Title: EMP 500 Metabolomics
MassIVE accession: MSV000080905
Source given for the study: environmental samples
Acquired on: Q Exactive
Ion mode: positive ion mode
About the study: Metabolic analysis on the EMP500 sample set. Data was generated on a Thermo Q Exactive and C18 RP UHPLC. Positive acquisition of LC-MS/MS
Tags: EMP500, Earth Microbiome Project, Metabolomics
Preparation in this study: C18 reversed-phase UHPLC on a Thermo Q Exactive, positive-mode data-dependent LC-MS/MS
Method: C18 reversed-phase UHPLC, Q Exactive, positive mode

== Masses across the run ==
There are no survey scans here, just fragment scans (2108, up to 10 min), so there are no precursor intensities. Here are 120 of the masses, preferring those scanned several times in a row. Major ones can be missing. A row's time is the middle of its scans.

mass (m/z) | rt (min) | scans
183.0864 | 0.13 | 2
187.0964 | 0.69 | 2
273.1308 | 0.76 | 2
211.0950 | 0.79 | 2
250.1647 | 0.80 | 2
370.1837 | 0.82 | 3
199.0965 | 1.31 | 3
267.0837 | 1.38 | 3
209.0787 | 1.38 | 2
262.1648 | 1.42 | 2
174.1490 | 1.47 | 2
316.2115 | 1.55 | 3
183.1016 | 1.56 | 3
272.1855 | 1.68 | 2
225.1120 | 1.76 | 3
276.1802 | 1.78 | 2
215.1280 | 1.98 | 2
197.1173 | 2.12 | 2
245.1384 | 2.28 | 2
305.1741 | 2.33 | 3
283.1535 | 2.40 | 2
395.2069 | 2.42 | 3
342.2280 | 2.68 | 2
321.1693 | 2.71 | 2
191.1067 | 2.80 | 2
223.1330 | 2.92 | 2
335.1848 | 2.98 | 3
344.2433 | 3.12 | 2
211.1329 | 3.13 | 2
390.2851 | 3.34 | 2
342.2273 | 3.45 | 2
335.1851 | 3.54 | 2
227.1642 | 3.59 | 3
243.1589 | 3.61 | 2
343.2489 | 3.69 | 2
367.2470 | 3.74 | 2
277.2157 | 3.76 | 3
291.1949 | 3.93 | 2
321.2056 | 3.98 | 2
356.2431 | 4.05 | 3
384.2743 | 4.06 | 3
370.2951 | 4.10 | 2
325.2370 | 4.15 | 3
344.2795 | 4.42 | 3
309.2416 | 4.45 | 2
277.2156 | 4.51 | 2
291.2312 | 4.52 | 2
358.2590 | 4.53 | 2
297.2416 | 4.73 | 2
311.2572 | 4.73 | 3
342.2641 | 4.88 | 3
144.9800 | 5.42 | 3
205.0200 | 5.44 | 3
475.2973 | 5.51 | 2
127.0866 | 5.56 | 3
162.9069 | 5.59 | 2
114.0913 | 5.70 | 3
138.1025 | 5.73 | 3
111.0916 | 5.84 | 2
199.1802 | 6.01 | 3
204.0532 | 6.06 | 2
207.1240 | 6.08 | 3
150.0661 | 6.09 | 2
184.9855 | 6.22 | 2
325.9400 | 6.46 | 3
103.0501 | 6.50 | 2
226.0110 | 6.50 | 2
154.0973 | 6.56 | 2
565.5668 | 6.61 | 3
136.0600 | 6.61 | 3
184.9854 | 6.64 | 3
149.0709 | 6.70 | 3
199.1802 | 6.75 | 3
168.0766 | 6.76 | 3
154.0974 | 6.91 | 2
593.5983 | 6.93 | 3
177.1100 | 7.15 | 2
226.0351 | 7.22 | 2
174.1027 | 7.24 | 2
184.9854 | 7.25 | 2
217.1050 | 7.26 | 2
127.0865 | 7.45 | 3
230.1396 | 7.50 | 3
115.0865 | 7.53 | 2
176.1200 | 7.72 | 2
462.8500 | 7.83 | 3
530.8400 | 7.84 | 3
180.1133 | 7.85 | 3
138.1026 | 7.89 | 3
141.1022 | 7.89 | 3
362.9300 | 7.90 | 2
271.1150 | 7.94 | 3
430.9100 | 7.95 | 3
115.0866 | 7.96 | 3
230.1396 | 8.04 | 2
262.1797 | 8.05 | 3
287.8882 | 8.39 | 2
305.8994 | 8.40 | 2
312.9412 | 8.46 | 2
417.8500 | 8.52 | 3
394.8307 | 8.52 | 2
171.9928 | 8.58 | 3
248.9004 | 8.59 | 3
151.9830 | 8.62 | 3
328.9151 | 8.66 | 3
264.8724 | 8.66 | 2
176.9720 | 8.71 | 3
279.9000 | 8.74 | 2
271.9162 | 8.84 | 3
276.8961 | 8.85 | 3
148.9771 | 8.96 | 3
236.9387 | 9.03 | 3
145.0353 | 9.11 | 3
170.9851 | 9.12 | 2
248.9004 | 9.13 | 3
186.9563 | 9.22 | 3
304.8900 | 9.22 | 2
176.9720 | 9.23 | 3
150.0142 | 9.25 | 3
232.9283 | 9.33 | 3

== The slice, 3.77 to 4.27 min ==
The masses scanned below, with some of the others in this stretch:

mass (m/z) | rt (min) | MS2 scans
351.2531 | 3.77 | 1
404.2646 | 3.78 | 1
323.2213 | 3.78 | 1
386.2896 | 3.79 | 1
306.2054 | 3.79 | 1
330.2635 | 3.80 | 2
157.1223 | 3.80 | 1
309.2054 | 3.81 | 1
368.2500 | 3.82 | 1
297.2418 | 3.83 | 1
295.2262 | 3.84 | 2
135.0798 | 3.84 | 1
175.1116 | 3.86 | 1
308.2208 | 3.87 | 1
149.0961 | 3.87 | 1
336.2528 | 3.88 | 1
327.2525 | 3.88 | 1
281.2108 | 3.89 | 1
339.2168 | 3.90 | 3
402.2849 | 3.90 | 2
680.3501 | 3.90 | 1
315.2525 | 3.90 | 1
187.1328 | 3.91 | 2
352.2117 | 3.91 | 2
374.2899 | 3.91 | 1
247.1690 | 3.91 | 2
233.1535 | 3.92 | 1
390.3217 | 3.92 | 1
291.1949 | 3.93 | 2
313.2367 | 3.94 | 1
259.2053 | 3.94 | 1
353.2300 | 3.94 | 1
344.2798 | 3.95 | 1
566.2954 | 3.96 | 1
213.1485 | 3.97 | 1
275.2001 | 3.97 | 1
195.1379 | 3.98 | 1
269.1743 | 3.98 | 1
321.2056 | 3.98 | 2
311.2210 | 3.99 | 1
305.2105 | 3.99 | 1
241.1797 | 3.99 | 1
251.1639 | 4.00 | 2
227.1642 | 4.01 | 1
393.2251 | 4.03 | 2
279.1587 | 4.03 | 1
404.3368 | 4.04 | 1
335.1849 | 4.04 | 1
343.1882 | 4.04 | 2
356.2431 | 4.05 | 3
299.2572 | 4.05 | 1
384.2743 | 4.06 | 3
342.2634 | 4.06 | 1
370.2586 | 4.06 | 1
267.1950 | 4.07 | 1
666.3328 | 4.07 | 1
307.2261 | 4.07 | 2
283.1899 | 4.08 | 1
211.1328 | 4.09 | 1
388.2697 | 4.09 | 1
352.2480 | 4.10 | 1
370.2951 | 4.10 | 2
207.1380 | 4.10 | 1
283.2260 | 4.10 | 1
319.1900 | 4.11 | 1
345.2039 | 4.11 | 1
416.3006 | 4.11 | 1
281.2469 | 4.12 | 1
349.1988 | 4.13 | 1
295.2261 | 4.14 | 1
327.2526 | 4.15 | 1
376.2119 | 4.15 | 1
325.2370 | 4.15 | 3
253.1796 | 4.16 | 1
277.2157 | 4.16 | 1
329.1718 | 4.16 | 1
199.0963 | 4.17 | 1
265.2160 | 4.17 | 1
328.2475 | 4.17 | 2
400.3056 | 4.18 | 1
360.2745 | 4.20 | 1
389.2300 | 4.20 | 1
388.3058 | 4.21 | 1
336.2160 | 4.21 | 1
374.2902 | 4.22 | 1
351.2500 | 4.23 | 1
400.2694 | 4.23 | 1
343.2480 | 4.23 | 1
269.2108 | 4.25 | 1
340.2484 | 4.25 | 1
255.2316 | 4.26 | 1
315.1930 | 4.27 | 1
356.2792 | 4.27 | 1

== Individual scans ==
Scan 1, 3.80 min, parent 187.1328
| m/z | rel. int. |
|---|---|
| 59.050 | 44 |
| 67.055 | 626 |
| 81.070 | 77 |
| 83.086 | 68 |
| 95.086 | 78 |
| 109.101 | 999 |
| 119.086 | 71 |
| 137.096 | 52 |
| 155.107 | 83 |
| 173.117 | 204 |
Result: C10H19O3+; most likely C10H18O3 as [M+H]+. No structure assigned.
Peaks:
  59.050 = C3H7O+
  67.055 = C5H7+
  81.070 = C6H9+
  83.086 = C6H11+
  95.086 = C7H11+
  109.101 = C8H13+
  119.086 = C9H11+
  137.096 = C9H13O+
  155.107 = C9H15O2+
  173.117 = C9H17O3+
Structure candidates for C10H18O3 [M+H]+, most likely first:
  0.33 Methyl 9-oxononanoate, COC(=O)CCCCCCCC=O
  0.67 something else

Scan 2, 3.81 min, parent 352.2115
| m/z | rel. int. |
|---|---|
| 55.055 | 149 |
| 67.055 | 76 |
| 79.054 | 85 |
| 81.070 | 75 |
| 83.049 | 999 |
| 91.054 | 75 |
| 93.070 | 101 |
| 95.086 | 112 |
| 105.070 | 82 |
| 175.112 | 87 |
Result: C19H30NO5+; most likely C19H26O5 as [M+NH4]+. No structure assigned.
Peaks:
  55.055 = C4H7+
  67.055 = C5H7+
  79.054 = C6H7+
  81.070 = C6H9+
  83.049 = C5H7O+
  91.054 = C7H7+
  93.070 = C7H9+
  95.086 = C7H11+
  105.070 = C8H9+
  175.112 = C12H15O+
Structure candidates for C19H26O5 [M+NH4]+, most likely first:
  0.13 COC(=O)CC1(CC=C(C)CC(=O)C=C(C)C)CC(=O)CCC1=O (in silico)
  0.87 something else

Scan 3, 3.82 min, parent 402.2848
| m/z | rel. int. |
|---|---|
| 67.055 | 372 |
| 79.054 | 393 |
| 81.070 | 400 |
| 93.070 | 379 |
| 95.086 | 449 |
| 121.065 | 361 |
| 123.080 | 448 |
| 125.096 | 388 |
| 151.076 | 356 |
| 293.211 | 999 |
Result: C21H40NO6+; most likely C21H36O6 as [M+NH4]+. No structure assigned.
Peaks:
  67.055 = C5H7+
  79.054 = C6H7+
  81.070 = C6H9+
  93.070 = C7H9+
  95.086 = C7H11+
  121.065 = C8H9O+
  123.080 = C8H11O+
  125.096 = C8H13O+
  151.076 = C9H11O2+
  293.211 = C18H29O3+

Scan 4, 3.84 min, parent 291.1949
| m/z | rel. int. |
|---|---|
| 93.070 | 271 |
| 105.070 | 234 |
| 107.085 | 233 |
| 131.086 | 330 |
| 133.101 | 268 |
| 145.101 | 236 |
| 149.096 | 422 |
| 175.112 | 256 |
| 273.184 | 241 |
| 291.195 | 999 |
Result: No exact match. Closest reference: 9-hydroxy-1,4a-dimethyl-7-propan-2-yl-2,3,4,9,10,10a-hexahydrophenanthrene-1-carboxylic acid, CC(C)c1ccc2c(c1)C(O)CC1C(C)(C(=O)O)CCCC21C ([M+H]+ 317.2111), shifted by -26.0157 (-C2H2). (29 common, 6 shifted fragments) Likely C18H26O3, observed as [M+H]+. Treat the relationship as a lead only.
Peaks:
  93.070 = C7H9+
  105.070 = C8H9+
  107.085 = C8H11+
  131.086 = C10H11+
  133.101 = C10H13+
  145.101 = C11H13+
  149.096 = C10H13O+
  175.112 = C12H15O+
  291.195 = precursor

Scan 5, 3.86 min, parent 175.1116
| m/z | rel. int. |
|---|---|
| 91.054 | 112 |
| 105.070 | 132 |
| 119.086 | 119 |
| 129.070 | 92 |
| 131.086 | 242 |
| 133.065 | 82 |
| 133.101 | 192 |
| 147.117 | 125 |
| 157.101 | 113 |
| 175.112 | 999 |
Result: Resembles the [M+H-2H2O]+ spectrum of Dihydrojasmonic Acid (CCCCCC1C(=O)CCC1CC(=O)O, m/z 177.1274); the precursor differs by -H2. (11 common, 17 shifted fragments) That gives C12H15O+. The formula is firmer than the structure.
Peaks:
  91.054 = C7H7+
  105.070 = C8H9+
  119.086 = C9H11+
  129.070 = C10H9+
  131.086 = C10H11+
  133.065 = C9H9O+
  133.101 = C10H13+
  147.117 = C11H15+
  157.101 = C12H13+
  175.112 = precursor

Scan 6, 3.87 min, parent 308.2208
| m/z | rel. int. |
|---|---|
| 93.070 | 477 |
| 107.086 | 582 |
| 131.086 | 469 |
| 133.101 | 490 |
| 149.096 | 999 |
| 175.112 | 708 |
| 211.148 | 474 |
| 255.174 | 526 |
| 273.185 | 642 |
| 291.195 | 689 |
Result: Comes out with scan 4, and together they fit one molecule, C18H26O3, as [M+H]+ there and [M+NH4]+ here. The ion is then C18H30NO3+.
Peaks:
  93.070 = C7H9+
  107.086 = C8H11+
  131.086 = C10H11+
  133.101 = C10H13+
  149.096 = C10H13O+
  175.112 = C12H15O+
  211.148 = C16H19+
  255.174 = C18H23O+
  273.185 = C18H25O2+
  291.195 = C18H27O3+

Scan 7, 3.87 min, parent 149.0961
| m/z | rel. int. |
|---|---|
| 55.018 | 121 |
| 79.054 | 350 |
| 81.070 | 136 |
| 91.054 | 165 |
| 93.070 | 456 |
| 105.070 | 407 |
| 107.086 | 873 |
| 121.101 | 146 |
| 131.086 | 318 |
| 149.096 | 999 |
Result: Ion formula C10H13O+; adduct and structure open.
Peaks:
  55.018 = C3H3O+
  79.054 = C6H7+
  81.070 = C6H9+
  91.054 = C7H7+
  93.070 = C7H9+
  105.070 = C8H9+
  107.086 = C8H11+
  121.101 = C9H13+
  131.086 = C10H11+
  149.096 = precursor

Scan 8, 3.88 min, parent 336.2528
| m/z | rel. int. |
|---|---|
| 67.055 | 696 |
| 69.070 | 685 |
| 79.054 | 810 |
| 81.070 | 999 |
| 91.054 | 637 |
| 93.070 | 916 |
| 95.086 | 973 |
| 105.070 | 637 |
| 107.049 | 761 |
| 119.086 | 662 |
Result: Ion formula C20H34NO3+; adduct and structure open.
Peaks:
  67.055 = C5H7+
  69.070 = C5H9+
  79.054 = C6H7+
  81.070 = C6H9+
  91.054 = C7H7+
  93.070 = C7H9+
  95.086 = C7H11+
  105.070 = C8H9+
  107.049 = C7H7O+
  119.086 = C9H11+

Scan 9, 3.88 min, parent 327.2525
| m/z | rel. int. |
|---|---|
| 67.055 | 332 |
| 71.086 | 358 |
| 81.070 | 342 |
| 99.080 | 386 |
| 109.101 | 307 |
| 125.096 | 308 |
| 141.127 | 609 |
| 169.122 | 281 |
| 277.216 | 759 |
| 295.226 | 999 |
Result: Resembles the [M+H-H2O]+ spectrum of FA 18:1;O methyl ester (m/z 295.2632); the precursor differs by +O2. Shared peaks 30, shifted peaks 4. Ion formula C19H35O4+. The scaffold is a hypothesis.
Peaks:
  67.055 = C5H7+
  71.086 = C5H11+
  81.070 = C6H9+
  109.101 = C8H13+
  125.096 = C8H13O+
  169.122 = C10H17O2+
  277.216 = C18H29O2+
  295.226 = C18H31O3+

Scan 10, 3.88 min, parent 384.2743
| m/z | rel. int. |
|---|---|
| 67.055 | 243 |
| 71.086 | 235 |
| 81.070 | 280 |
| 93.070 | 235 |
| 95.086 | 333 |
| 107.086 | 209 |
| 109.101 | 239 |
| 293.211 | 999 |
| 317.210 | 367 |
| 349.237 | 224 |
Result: Ion formula C21H38NO5+; adduct and structure open.
Peaks:
  67.055 = C5H7+
  71.086 = C5H11+
  81.070 = C6H9+
  93.070 = C7H9+
  95.086 = C7H11+
  107.086 = C8H11+
  109.101 = C8H13+
  293.211 = C18H29O3+
  317.210 = C20H29O3+
  349.237 = C21H33O4+

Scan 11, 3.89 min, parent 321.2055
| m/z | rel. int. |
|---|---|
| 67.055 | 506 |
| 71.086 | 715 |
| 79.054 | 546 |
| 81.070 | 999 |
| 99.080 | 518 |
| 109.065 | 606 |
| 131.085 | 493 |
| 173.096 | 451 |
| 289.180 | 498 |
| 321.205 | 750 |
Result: Ion formula C19H29O4+; adduct and structure open.
Peaks:
  67.055 = C5H7+
  71.086 = C5H11+
  79.054 = C6H7+
  81.070 = C6H9+
  99.080 = C6H11O+
  109.065 = C7H9O+
  131.085 = C10H11+
  173.096 = C12H13O+
  289.180 = C18H25O3+
  321.205 = precursor

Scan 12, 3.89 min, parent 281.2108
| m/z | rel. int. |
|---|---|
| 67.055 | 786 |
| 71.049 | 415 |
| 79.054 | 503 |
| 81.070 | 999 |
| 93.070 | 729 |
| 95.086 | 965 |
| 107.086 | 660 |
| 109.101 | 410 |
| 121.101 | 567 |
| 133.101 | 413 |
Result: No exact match. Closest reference: FA 18:3;O2 ([M+H-H2O]+ 293.2111), shifted by -12.0000 (-C). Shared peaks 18, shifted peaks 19. Ion formula C17H29O3+. The scaffold is a hypothesis.
Peaks:
  67.055 = C5H7+
  71.049 = C4H7O+
  79.054 = C6H7+
  81.070 = C6H9+
  93.070 = C7H9+
  95.086 = C7H11+
  107.086 = C8H11+
  109.101 = C8H13+
  121.101 = C9H13+
  133.101 = C10H13+

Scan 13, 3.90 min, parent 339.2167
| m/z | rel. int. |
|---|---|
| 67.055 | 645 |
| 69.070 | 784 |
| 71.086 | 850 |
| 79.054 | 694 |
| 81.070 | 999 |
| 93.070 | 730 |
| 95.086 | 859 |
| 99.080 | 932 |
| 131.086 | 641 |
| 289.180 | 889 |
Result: Tentative composition C19H31O5+.
Peaks:
  67.055 = C5H7+
  69.070 = C5H9+
  71.086 = C5H11+
  79.054 = C6H7+
  81.070 = C6H9+
  93.070 = C7H9+
  95.086 = C7H11+
  99.080 = C6H11O+
  131.086 = C10H11+
  289.180 = C18H25O3+

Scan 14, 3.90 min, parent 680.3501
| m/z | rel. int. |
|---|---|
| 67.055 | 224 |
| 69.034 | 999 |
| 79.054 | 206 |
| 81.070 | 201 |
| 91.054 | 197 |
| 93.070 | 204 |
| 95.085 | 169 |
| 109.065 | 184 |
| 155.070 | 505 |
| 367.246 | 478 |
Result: C31H54NO15+; most likely C31H50O15 as [M+NH4]+. No structure assigned. Class: Carboxylic acids and derivatives. A better scan would help confirm this.
Peaks:
  67.055 = C5H7+
  69.034 = C4H5O+
  79.054 = C6H7+
  81.070 = C6H9+
  91.054 = C7H7+
  93.070 = C7H9+
  95.085 = C7H11+
  109.065 = C7H9O+
  155.070 = C8H11O3+
  367.246 = C21H35O5+
Structure candidates for C31H50O15 [M+NH4]+, most likely first:
  0.10 CCOC(=O)CC(C)OC(=O)CC(C)OC(=O)CC(C)OC(=O)CC(C)OC(=O)CC(C)OC(=O)CC(C)OC(=O)CC(C)OC (in silico)
  0.08 CC(O)CC(=O)OC(C)CC(=O)OC(C)CC(=O)OC(C)CC(=O)OC(C)CC(=O)OC(C)CC(=O)OC(C)CC(=O)OC(C)C (in silico)
  0.82 something else

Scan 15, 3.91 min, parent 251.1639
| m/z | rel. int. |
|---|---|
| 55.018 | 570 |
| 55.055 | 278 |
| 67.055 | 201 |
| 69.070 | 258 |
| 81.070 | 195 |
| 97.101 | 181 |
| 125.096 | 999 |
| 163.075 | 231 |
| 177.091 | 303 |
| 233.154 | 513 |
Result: Ion formula C15H23O3+; adduct and structure open.
Peaks:
  55.018 = C3H3O+
  55.055 = C4H7+
  67.055 = C5H7+
  69.070 = C5H9+
  81.070 = C6H9+
  97.101 = C7H13+
  125.096 = C8H13O+
  163.075 = C10H11O2+
  177.091 = C11H13O2+
  233.154 = C15H21O2+

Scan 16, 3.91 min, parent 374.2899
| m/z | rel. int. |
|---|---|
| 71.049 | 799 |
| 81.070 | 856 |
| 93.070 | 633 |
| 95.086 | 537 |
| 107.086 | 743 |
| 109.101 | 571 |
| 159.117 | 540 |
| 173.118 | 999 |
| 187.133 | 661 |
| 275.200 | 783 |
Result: C20H40NO5+; most likely C20H36O5 as [M+NH4]+. No structure assigned.
Peaks:
  71.049 = C4H7O+
  81.070 = C6H9+
  93.070 = C7H9+
  95.086 = C7H11+
  107.086 = C8H11+
  109.101 = C8H13+
  159.117 = C12H15+
  173.118 = C9H17O3+
  187.133 = C10H19O3+
  275.200 = C18H27O2+

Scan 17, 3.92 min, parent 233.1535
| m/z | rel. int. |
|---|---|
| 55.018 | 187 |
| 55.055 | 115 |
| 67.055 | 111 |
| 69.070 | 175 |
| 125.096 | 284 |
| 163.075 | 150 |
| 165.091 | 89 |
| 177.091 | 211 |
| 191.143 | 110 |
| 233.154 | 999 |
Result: Ion formula C15H21O2+; adduct and structure open.
Peaks:
  55.018 = C3H3O+
  55.055 = C4H7+
  67.055 = C5H7+
  69.070 = C5H9+
  125.096 = C8H13O+
  163.075 = C10H11O2+
  165.091 = C10H13O2+
  177.091 = C11H13O2+
  191.143 = C13H19O+
  233.154 = precursor

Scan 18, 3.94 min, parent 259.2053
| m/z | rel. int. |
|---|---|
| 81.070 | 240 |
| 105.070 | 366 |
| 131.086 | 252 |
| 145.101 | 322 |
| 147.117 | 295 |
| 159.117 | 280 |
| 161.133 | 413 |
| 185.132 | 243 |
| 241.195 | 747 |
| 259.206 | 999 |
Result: Ion formula C18H27O+; adduct and structure open. Class: Fatty Acyls.
Peaks:
  81.070 = C6H9+
  105.070 = C8H9+
  131.086 = C10H11+
  145.101 = C11H13+
  147.117 = C11H15+
  159.117 = C12H15+
  161.133 = C12H17+
  185.132 = C14H17+
  241.195 = C18H25+
  259.206 = precursor

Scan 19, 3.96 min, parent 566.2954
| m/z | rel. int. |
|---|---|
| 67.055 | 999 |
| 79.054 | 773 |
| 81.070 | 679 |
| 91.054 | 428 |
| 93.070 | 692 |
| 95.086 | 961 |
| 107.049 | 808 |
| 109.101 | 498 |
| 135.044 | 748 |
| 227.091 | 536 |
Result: Tentative composition C29H44NO10+.
Peaks:
  67.055 = C5H7+
  79.054 = C6H7+
  81.070 = C6H9+
  91.054 = C7H7+
  93.070 = C7H9+
  95.086 = C7H11+
  107.049 = C7H7O+
  109.101 = C8H13+
  135.044 = C8H7O2+
  227.091 = C11H15O5+

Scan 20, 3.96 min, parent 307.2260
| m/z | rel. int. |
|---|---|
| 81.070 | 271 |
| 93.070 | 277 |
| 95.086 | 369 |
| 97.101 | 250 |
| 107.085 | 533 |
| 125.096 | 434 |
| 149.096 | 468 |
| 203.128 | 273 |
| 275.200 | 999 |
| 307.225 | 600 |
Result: Ion formula C19H31O3+; adduct and structure open.
Peaks:
  81.070 = C6H9+
  93.070 = C7H9+
  95.086 = C7H11+
  97.101 = C7H13+
  107.085 = C8H11+
  125.096 = C8H13O+
  149.096 = C10H13O+
  275.200 = C18H27O2+
  307.225 = precursor

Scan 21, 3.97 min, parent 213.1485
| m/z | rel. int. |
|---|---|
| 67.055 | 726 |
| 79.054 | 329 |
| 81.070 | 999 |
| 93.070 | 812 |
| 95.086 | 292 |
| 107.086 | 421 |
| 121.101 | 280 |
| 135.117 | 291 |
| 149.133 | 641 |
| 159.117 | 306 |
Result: Ion formula C12H21O3+; adduct and structure open.
Peaks:
  67.055 = C5H7+
  79.054 = C6H7+
  81.070 = C6H9+
  93.070 = C7H9+
  95.086 = C7H11+
  107.086 = C8H11+
  121.101 = C9H13+
  135.117 = C10H15+
  149.133 = C11H17+
  159.117 = C12H15+
Structure candidates for C12H22O4 [M+H-H2O]+, most likely first:
  0.13 Dodecanedioic acid, O=C(O)CCCCCCCCCCC(=O)O
  0.87 something else

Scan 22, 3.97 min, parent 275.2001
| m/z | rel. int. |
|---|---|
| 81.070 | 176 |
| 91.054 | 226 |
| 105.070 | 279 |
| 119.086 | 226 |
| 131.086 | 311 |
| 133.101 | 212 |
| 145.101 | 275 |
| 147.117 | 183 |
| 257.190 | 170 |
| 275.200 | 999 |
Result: Ion formula C18H27O2+; adduct and structure open. Class: Fatty Acyls.
Peaks:
  81.070 = C6H9+
  91.054 = C7H7+
  105.070 = C8H9+
  119.086 = C9H11+
  131.086 = C10H11+
  133.101 = C10H13+
  145.101 = C11H13+
  147.117 = C11H15+
  257.190 = C18H25O+
  275.200 = precursor

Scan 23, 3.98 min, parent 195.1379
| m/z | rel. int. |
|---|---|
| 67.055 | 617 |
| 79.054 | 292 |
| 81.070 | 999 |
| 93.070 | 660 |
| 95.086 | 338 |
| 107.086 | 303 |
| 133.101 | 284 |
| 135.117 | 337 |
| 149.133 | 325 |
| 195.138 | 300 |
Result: Ion formula C12H19O2+; adduct and structure open.
Peaks:
  67.055 = C5H7+
  79.054 = C6H7+
  81.070 = C6H9+
  93.070 = C7H9+
  95.086 = C7H11+
  107.086 = C8H11+
  133.101 = C10H13+
  135.117 = C10H15+
  149.133 = C11H17+
  195.138 = precursor

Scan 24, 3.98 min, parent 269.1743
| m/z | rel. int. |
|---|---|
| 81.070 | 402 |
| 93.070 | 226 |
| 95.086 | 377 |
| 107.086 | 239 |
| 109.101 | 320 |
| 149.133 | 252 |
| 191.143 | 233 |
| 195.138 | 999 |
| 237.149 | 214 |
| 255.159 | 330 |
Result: Ion formula C15H25O4+; adduct and structure open.
Peaks:
  81.070 = C6H9+
  93.070 = C7H9+
  95.086 = C7H11+
  107.086 = C8H11+
  109.101 = C8H13+
  149.133 = C11H17+
  191.143 = C13H19O+
  195.138 = C12H19O2+
  237.149 = C14H21O3+
  255.159 = C14H23O4+

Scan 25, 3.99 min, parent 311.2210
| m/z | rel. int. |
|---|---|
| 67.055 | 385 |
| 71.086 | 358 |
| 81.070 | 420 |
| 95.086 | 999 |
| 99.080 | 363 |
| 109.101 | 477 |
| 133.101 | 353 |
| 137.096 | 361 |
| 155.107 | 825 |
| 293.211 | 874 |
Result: Ion formula C18H31O4+; adduct and structure open.
Peaks:
  67.055 = C5H7+
  71.086 = C5H11+
  81.070 = C6H9+
  95.086 = C7H11+
  99.080 = C6H11O+
  109.101 = C8H13+
  133.101 = C10H13+
  137.096 = C9H13O+
  155.107 = C9H15O2+
  293.211 = C18H29O3+

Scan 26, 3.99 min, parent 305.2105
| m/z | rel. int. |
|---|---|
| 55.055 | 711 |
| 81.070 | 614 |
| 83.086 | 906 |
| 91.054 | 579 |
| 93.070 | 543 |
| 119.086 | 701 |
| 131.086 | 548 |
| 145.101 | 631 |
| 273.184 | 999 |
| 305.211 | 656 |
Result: Ion formula C19H29O3+; adduct and structure open.
Peaks:
  55.055 = C4H7+
  81.070 = C6H9+
  83.086 = C6H11+
  91.054 = C7H7+
  93.070 = C7H9+
  119.086 = C9H11+
  131.086 = C10H11+
  145.101 = C11H13+
  273.184 = C18H25O2+
  305.211 = precursor

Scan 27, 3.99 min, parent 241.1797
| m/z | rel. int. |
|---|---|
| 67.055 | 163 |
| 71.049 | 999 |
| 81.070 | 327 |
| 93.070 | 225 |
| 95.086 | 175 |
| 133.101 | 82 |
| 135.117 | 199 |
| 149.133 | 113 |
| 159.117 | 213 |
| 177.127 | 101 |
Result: Ion formula C14H25O3+; adduct and structure open.
Peaks:
  67.055 = C5H7+
  71.049 = C4H7O+
  81.070 = C6H9+
  93.070 = C7H9+
  95.086 = C7H11+
  135.117 = C10H15+
  149.133 = C11H17+
  159.117 = C12H15+
  177.127 = C12H17O+

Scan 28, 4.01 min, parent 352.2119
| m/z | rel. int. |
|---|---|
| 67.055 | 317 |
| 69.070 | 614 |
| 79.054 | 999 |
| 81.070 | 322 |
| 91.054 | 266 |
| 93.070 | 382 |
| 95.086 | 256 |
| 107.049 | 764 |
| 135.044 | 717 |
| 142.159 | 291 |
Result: Ion formula C19H30NO5+; adduct and structure open.
Peaks:
  67.055 = C5H7+
  69.070 = C5H9+
  79.054 = C6H7+
  81.070 = C6H9+
  91.054 = C7H7+
  93.070 = C7H9+
  95.086 = C7H11+
  107.049 = C7H7O+
  135.044 = C8H7O2+

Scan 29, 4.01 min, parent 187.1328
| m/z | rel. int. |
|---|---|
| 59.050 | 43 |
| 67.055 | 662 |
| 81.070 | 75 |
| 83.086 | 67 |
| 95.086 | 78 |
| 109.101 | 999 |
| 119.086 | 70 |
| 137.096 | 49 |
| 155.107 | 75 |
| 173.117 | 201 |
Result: C10H19O3+; most likely C10H18O3 as [M+H]+. No structure assigned.
Peaks:
  59.050 = C3H7O+
  67.055 = C5H7+
  81.070 = C6H9+
  83.086 = C6H11+
  95.086 = C7H11+
  109.101 = C8H13+
  119.086 = C9H11+
  137.096 = C9H13O+
  155.107 = C9H15O2+
  173.117 = C9H17O3+
Structure candidates for C10H18O3 [M+H]+, most likely first:
  0.33 Methyl 9-oxononanoate, COC(=O)CCCCCCCC=O
  0.67 something else

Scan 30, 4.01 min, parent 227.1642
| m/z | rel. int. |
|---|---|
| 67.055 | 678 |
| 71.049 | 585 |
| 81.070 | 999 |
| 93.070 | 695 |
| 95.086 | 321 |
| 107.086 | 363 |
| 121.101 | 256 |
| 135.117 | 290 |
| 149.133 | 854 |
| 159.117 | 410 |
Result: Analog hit: Dodecanedioic acid | O=C(O)CCCCCCCCCCC(=O)O | [M+H-H2O]+ | delta +14.0157 | +CH2. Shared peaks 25, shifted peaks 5. Ion formula C13H23O3+. Treat the relationship as a lead only.
Peaks:
  67.055 = C5H7+
  71.049 = C4H7O+
  81.070 = C6H9+
  93.070 = C7H9+
  95.086 = C7H11+
  107.086 = C8H11+
  121.101 = C9H13+
  135.117 = C10H15+
  149.133 = C11H17+
  159.117 = C12H15+

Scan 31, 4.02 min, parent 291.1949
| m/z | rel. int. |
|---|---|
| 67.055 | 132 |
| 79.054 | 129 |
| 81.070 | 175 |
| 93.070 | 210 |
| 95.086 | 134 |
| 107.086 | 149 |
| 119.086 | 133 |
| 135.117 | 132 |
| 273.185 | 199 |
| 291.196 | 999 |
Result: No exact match. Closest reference: FA 18:4;O ([M+H-H2O]+ 275.2006), shifted by +15.9949 (+O). (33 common, 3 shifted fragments) Ion formula C18H27O3+. Probably an extra oxygen (hydroxylated or oxidized form); the site is not known. Treat the relationship as a lead only.
Peaks:
  67.055 = C5H7+
  79.054 = C6H7+
  81.070 = C6H9+
  93.070 = C7H9+
  95.086 = C7H11+
  107.086 = C8H11+
  119.086 = C9H11+
  135.117 = C10H15+
  273.185 = C18H25O2+
  291.196 = precursor

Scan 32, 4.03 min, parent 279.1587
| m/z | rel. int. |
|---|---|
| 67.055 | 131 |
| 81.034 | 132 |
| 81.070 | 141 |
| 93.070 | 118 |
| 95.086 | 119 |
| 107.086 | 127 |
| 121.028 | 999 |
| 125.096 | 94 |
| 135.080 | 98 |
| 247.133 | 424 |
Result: C16H23O4+; most likely C16H22O4 as [M+H]+. No structure assigned.
Peaks:
  67.055 = C5H7+
  81.034 = C5H5O+
  81.070 = C6H9+
  93.070 = C7H9+
  95.086 = C7H11+
  107.086 = C8H11+
  121.028 = C7H5O2+
  125.096 = C8H13O+
  135.080 = C9H11O+
  247.133 = C15H19O3+
Structure candidates for C16H22O4 [M+H]+, most likely first:
  0.06 10-(4-hydroxyphenyl)-10-oxodecanoic acid, O=C(O)CCCCCCCCC(=O)c1ccc(O)cc1
  0.06 methyl 9-(4-hydroxyphenyl)-9-oxononanoate, COC(=O)CCCCCCCC(=O)c1ccc(O)cc1
  0.88 something else

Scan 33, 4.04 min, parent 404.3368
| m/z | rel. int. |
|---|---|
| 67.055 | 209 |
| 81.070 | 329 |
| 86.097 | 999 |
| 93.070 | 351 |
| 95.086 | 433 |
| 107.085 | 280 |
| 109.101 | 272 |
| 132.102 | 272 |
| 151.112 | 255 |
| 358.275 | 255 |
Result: Tentative composition C22H46NO5+.
Peaks:
  67.055 = C5H7+
  81.070 = C6H9+
  93.070 = C7H9+
  95.086 = C7H11+
  107.085 = C8H11+
  109.101 = C8H13+
  151.112 = C10H15O+

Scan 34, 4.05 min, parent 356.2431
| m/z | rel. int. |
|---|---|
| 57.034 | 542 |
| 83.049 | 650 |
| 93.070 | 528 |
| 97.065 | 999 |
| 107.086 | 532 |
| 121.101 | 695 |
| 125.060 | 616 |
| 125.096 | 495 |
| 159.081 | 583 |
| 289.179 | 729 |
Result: C19H34NO5+; most likely C19H30O5 as [M+NH4]+. No structure assigned.
Peaks:
  57.034 = C3H5O+
  83.049 = C5H7O+
  93.070 = C7H9+
  97.065 = C6H9O+
  107.086 = C8H11+
  121.101 = C9H13+
  125.060 = C7H9O2+
  125.096 = C8H13O+
  159.081 = C11H11O+
  289.179 = C18H25O3+

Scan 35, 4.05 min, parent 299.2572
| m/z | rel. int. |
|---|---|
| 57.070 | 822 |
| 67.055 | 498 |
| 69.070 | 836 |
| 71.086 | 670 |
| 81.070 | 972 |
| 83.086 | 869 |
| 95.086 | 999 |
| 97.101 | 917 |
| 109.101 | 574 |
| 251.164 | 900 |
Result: Ion formula C18H35O3+; adduct and structure open. Class: Fatty Acyls.
Peaks:
  57.070 = C4H9+
  67.055 = C5H7+
  69.070 = C5H9+
  71.086 = C5H11+
  81.070 = C6H9+
  83.086 = C6H11+
  95.086 = C7H11+
  97.101 = C7H13+
  109.101 = C8H13+

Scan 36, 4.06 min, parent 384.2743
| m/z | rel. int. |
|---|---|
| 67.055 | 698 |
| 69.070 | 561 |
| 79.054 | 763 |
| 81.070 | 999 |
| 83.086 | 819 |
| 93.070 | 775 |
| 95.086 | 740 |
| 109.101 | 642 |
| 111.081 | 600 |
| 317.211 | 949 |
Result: Ion formula C21H38NO5+; adduct and structure open.
Peaks:
  67.055 = C5H7+
  69.070 = C5H9+
  79.054 = C6H7+
  81.070 = C6H9+
  83.086 = C6H11+
  93.070 = C7H9+
  95.086 = C7H11+
  109.101 = C8H13+
  111.081 = C7H11O+
  317.211 = C20H29O3+

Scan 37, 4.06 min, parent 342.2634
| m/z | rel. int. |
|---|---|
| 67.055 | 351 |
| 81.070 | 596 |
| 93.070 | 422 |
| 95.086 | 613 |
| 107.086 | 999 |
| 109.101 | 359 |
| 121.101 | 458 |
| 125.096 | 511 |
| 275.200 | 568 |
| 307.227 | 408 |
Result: C19H36NO4+; most likely C19H32O4 as [M+NH4]+. No structure assigned.
Peaks:
  67.055 = C5H7+
  81.070 = C6H9+
  93.070 = C7H9+
  95.086 = C7H11+
  107.086 = C8H11+
  109.101 = C8H13+
  121.101 = C9H13+
  125.096 = C8H13O+
  275.200 = C18H27O2+
  307.227 = C19H31O3+

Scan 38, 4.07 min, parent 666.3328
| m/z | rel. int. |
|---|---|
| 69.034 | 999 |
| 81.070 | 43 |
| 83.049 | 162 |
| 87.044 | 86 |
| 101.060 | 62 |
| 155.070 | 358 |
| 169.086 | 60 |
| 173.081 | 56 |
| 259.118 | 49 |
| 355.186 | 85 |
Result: C30H52NO15+; most likely C30H48O15 as [M+NH4]+. No structure assigned. Class: Carboxylic acids and derivatives.
Peaks:
  69.034 = C4H5O+
  81.070 = C6H9+
  83.049 = C5H7O+
  87.044 = C4H7O2+
  101.060 = C5H9O2+
  155.070 = C8H11O3+
  169.086 = C9H13O3+
  173.081 = C8H13O4+
  259.118 = C12H19O6+

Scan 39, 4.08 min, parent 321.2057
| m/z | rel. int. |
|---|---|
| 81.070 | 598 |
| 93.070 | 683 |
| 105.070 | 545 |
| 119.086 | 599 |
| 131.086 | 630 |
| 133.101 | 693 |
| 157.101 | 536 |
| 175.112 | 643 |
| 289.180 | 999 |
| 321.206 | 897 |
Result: Ion formula C19H29O4+; adduct and structure open.
Peaks:
  81.070 = C6H9+
  93.070 = C7H9+
  105.070 = C8H9+
  119.086 = C9H11+
  131.086 = C10H11+
  133.101 = C10H13+
  157.101 = C12H13+
  175.112 = C12H15O+
  289.180 = C18H25O3+
  321.206 = precursor

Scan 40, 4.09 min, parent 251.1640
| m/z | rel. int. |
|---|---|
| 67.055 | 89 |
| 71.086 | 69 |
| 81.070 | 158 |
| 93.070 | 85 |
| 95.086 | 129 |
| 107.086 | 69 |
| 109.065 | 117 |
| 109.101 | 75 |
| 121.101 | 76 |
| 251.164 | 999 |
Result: Ion formula C15H23O3+; adduct and structure open.
Peaks:
  67.055 = C5H7+
  71.086 = C5H11+
  81.070 = C6H9+
  93.070 = C7H9+
  95.086 = C7H11+
  107.086 = C8H11+
  109.065 = C7H9O+
  109.101 = C8H13+
  121.101 = C9H13+
  251.164 = precursor

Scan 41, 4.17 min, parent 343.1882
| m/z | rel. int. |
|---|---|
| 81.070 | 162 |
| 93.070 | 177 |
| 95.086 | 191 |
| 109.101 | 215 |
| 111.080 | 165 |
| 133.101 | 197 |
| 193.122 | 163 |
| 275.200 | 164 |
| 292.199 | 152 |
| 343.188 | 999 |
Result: Tentative composition C21H27O4+. This spectrum alone may not be enough to confirm it.
Peaks:
  81.070 = C6H9+
  93.070 = C7H9+
  95.086 = C7H11+
  109.101 = C8H13+
  111.080 = C7H11O+
  133.101 = C10H13+
  193.122 = C12H17O2+
  343.188 = precursor

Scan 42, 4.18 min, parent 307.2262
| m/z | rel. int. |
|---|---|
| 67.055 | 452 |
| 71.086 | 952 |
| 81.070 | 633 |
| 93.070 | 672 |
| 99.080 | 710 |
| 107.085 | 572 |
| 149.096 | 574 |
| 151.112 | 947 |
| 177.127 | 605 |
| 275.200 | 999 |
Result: Comes out with scan 37, and the two masses fit one molecule, C19H32O4, as [M+NH4]+ there and [M+H-H2O]+ here. That would make the ion C19H31O3+.
Peaks:
  67.055 = C5H7+
  81.070 = C6H9+
  93.070 = C7H9+
  99.080 = C6H11O+
  107.085 = C8H11+
  149.096 = C10H13O+
  151.112 = C10H15O+
  177.127 = C12H17O+
  275.200 = C18H27O2+

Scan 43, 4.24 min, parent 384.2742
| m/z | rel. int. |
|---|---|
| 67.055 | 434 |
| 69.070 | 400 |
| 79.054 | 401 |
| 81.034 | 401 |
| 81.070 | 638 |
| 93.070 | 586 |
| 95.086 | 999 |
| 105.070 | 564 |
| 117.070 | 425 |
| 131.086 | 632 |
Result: Tentatively the lipid FA 20:4;O3 methyl ester (C21H34O5, [M+NH4]+).
Peaks:
  67.055 = C5H7+
  69.070 = C5H9+
  79.054 = C6H7+
  81.034 = C5H5O+
  81.070 = C6H9+
  93.070 = C7H9+
  95.086 = C7H11+
  105.070 = C8H9+
  117.070 = C9H9+
  131.086 = C10H11+

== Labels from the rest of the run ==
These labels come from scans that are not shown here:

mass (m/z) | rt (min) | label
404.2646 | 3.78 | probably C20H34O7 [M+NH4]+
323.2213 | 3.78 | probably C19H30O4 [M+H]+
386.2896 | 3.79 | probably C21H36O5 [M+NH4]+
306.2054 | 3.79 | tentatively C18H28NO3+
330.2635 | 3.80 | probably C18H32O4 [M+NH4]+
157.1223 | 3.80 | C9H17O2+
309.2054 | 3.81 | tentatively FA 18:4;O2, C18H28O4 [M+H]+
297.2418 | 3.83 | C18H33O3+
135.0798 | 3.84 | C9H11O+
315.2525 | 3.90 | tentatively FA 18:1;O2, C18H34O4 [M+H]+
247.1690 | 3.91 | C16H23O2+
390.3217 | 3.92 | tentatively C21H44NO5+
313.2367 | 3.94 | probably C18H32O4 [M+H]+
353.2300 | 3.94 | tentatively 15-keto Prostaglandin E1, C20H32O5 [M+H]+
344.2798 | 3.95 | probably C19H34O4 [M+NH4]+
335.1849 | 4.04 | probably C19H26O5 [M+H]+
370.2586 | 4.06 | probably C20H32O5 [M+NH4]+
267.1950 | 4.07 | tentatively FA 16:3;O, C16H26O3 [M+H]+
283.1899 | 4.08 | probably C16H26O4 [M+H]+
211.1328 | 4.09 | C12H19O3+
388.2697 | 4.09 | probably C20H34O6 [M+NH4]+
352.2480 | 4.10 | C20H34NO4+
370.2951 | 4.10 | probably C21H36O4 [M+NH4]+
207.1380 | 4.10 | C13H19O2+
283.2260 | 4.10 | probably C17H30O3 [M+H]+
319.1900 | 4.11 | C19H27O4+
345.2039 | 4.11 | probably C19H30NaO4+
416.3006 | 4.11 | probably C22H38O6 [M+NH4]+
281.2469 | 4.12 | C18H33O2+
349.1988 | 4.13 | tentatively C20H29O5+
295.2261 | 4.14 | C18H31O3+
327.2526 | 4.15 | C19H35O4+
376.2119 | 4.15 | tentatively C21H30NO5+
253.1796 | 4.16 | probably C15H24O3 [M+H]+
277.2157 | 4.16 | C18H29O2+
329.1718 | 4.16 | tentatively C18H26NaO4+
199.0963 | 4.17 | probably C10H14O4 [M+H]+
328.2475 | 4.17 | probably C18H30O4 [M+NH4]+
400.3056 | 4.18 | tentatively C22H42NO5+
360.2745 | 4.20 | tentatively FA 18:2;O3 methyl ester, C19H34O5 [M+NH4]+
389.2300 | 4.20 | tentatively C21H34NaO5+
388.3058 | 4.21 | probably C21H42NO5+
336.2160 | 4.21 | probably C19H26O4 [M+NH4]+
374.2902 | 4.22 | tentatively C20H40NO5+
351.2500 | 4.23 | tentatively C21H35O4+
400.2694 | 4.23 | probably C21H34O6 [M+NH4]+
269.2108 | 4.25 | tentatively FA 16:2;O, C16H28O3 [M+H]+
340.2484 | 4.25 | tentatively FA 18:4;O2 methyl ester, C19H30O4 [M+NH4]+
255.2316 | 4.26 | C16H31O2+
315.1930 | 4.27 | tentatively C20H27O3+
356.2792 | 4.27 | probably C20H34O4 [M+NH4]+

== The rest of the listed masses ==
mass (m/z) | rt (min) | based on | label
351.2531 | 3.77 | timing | probably [M+H-H2O]+ of the molecule that gives 386.2896 (C21H36O5)
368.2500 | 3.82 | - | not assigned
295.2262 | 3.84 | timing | probably [M+H-H2O]+ of the molecule that gives 330.2635 (C18H32O4)
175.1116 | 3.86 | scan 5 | C12H15O+
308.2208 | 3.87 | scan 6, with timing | probably [M+NH4]+ of the molecule that gives 291.1949 (C18H26O3)
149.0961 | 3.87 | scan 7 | C10H13O+
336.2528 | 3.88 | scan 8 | C20H34NO3+
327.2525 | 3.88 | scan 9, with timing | probably [M+H]+ of the molecule that gives 344.2798 (C19H34O4)
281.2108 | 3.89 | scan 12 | C17H29O3+
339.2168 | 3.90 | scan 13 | tentatively C19H31O5+
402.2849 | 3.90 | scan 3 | probably C21H36O6 [M+NH4]+
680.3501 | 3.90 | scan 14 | probably C31H50O15 [M+NH4]+
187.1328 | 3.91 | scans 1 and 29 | probably C10H18O3 [M+H]+
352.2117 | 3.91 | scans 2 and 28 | probably C19H26O5 [M+NH4]+
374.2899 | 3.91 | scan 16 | probably C20H36O5 [M+NH4]+
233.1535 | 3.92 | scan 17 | C15H21O2+
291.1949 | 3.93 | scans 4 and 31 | probably C18H26O3 [M+H]+
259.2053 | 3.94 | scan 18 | C18H27O+
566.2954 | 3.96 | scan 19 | tentatively C29H44NO10+
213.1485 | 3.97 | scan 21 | C12H21O3+
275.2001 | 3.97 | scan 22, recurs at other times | C18H27O2+ (perhaps background, or a peak's tail)
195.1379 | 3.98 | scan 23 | C12H19O2+
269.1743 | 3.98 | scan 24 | C15H25O4+
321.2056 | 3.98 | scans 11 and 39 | C19H29O4+
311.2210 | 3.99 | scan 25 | C18H31O4+
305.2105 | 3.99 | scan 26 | C19H29O3+
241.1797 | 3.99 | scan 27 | C14H25O3+
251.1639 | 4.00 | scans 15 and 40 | C15H23O3+
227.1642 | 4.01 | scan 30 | C13H23O3+
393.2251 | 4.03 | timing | probably [M+Na]+ of the molecule that gives 388.2697 (C20H34O6)
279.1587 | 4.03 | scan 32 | probably C16H22O4 [M+H]+
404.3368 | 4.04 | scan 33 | tentatively C22H46NO5+
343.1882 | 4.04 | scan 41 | tentatively C21H27O4+
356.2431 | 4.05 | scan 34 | probably C19H30O5 [M+NH4]+
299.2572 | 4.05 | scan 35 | C18H35O3+
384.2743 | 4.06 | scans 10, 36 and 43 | tentatively FA 20:4;O3 methyl ester, C21H34O5 [M+NH4]+
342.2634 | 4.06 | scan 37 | probably C19H32O4 [M+NH4]+
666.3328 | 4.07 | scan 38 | probably C30H48O15 [M+NH4]+
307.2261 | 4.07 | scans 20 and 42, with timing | probably [M+H-H2O]+ of the molecule that gives 342.2634 (C19H32O4)
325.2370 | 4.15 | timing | probably [M+H-H2O]+ of the molecule that gives 360.2745 (tentatively FA 18:2;O3 methyl ester)
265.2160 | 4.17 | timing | probably [M+H-H2O]+ of the molecule that gives 283.2260 (C17H30O3)
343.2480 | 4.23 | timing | probably [M+H]+ of the molecule that gives 360.2745 (tentatively FA 18:2;O3 methyl ester)

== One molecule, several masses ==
- At 3.79 min, 2 masses probably come from one molecule, C21H36O5: 386.2896 [M+NH4]+ and 351.2531 [M+H-H2O]+.
- At 3.80 min, 2 masses probably come from one molecule, C18H32O4: 330.2635 [M+NH4]+ and 295.2262 [M+H-H2O]+.
- At 3.93 min, 2 masses probably come from one molecule, C18H26O3: 291.1949 [M+H]+ and 308.2208 [M+NH4]+.
- At 3.95 min, 2 masses probably come from one molecule, C19H34O4: 344.2798 [M+NH4]+ and 327.2525 [M+H]+.
- At 4.06 min, 2 masses probably come from one molecule, C19H32O4: 342.2634 [M+NH4]+ and 307.2261 [M+H-H2O]+.
- At 4.09 min, 2 masses probably come from one molecule, C20H34O6: 388.2697 [M+NH4]+ and 393.2251 [M+Na]+.
- At 4.10 min, 2 masses probably come from one molecule, C17H30O3: 283.2260 [M+H]+ and 265.2160 [M+H-H2O]+.
- At 4.20 min, 3 masses probably come from one molecule, tentatively FA 18:2;O3 methyl ester (C19H34O5): 360.2745 [M+NH4]+, 343.2480 [M+H]+ and 325.2370 [M+H-H2O]+.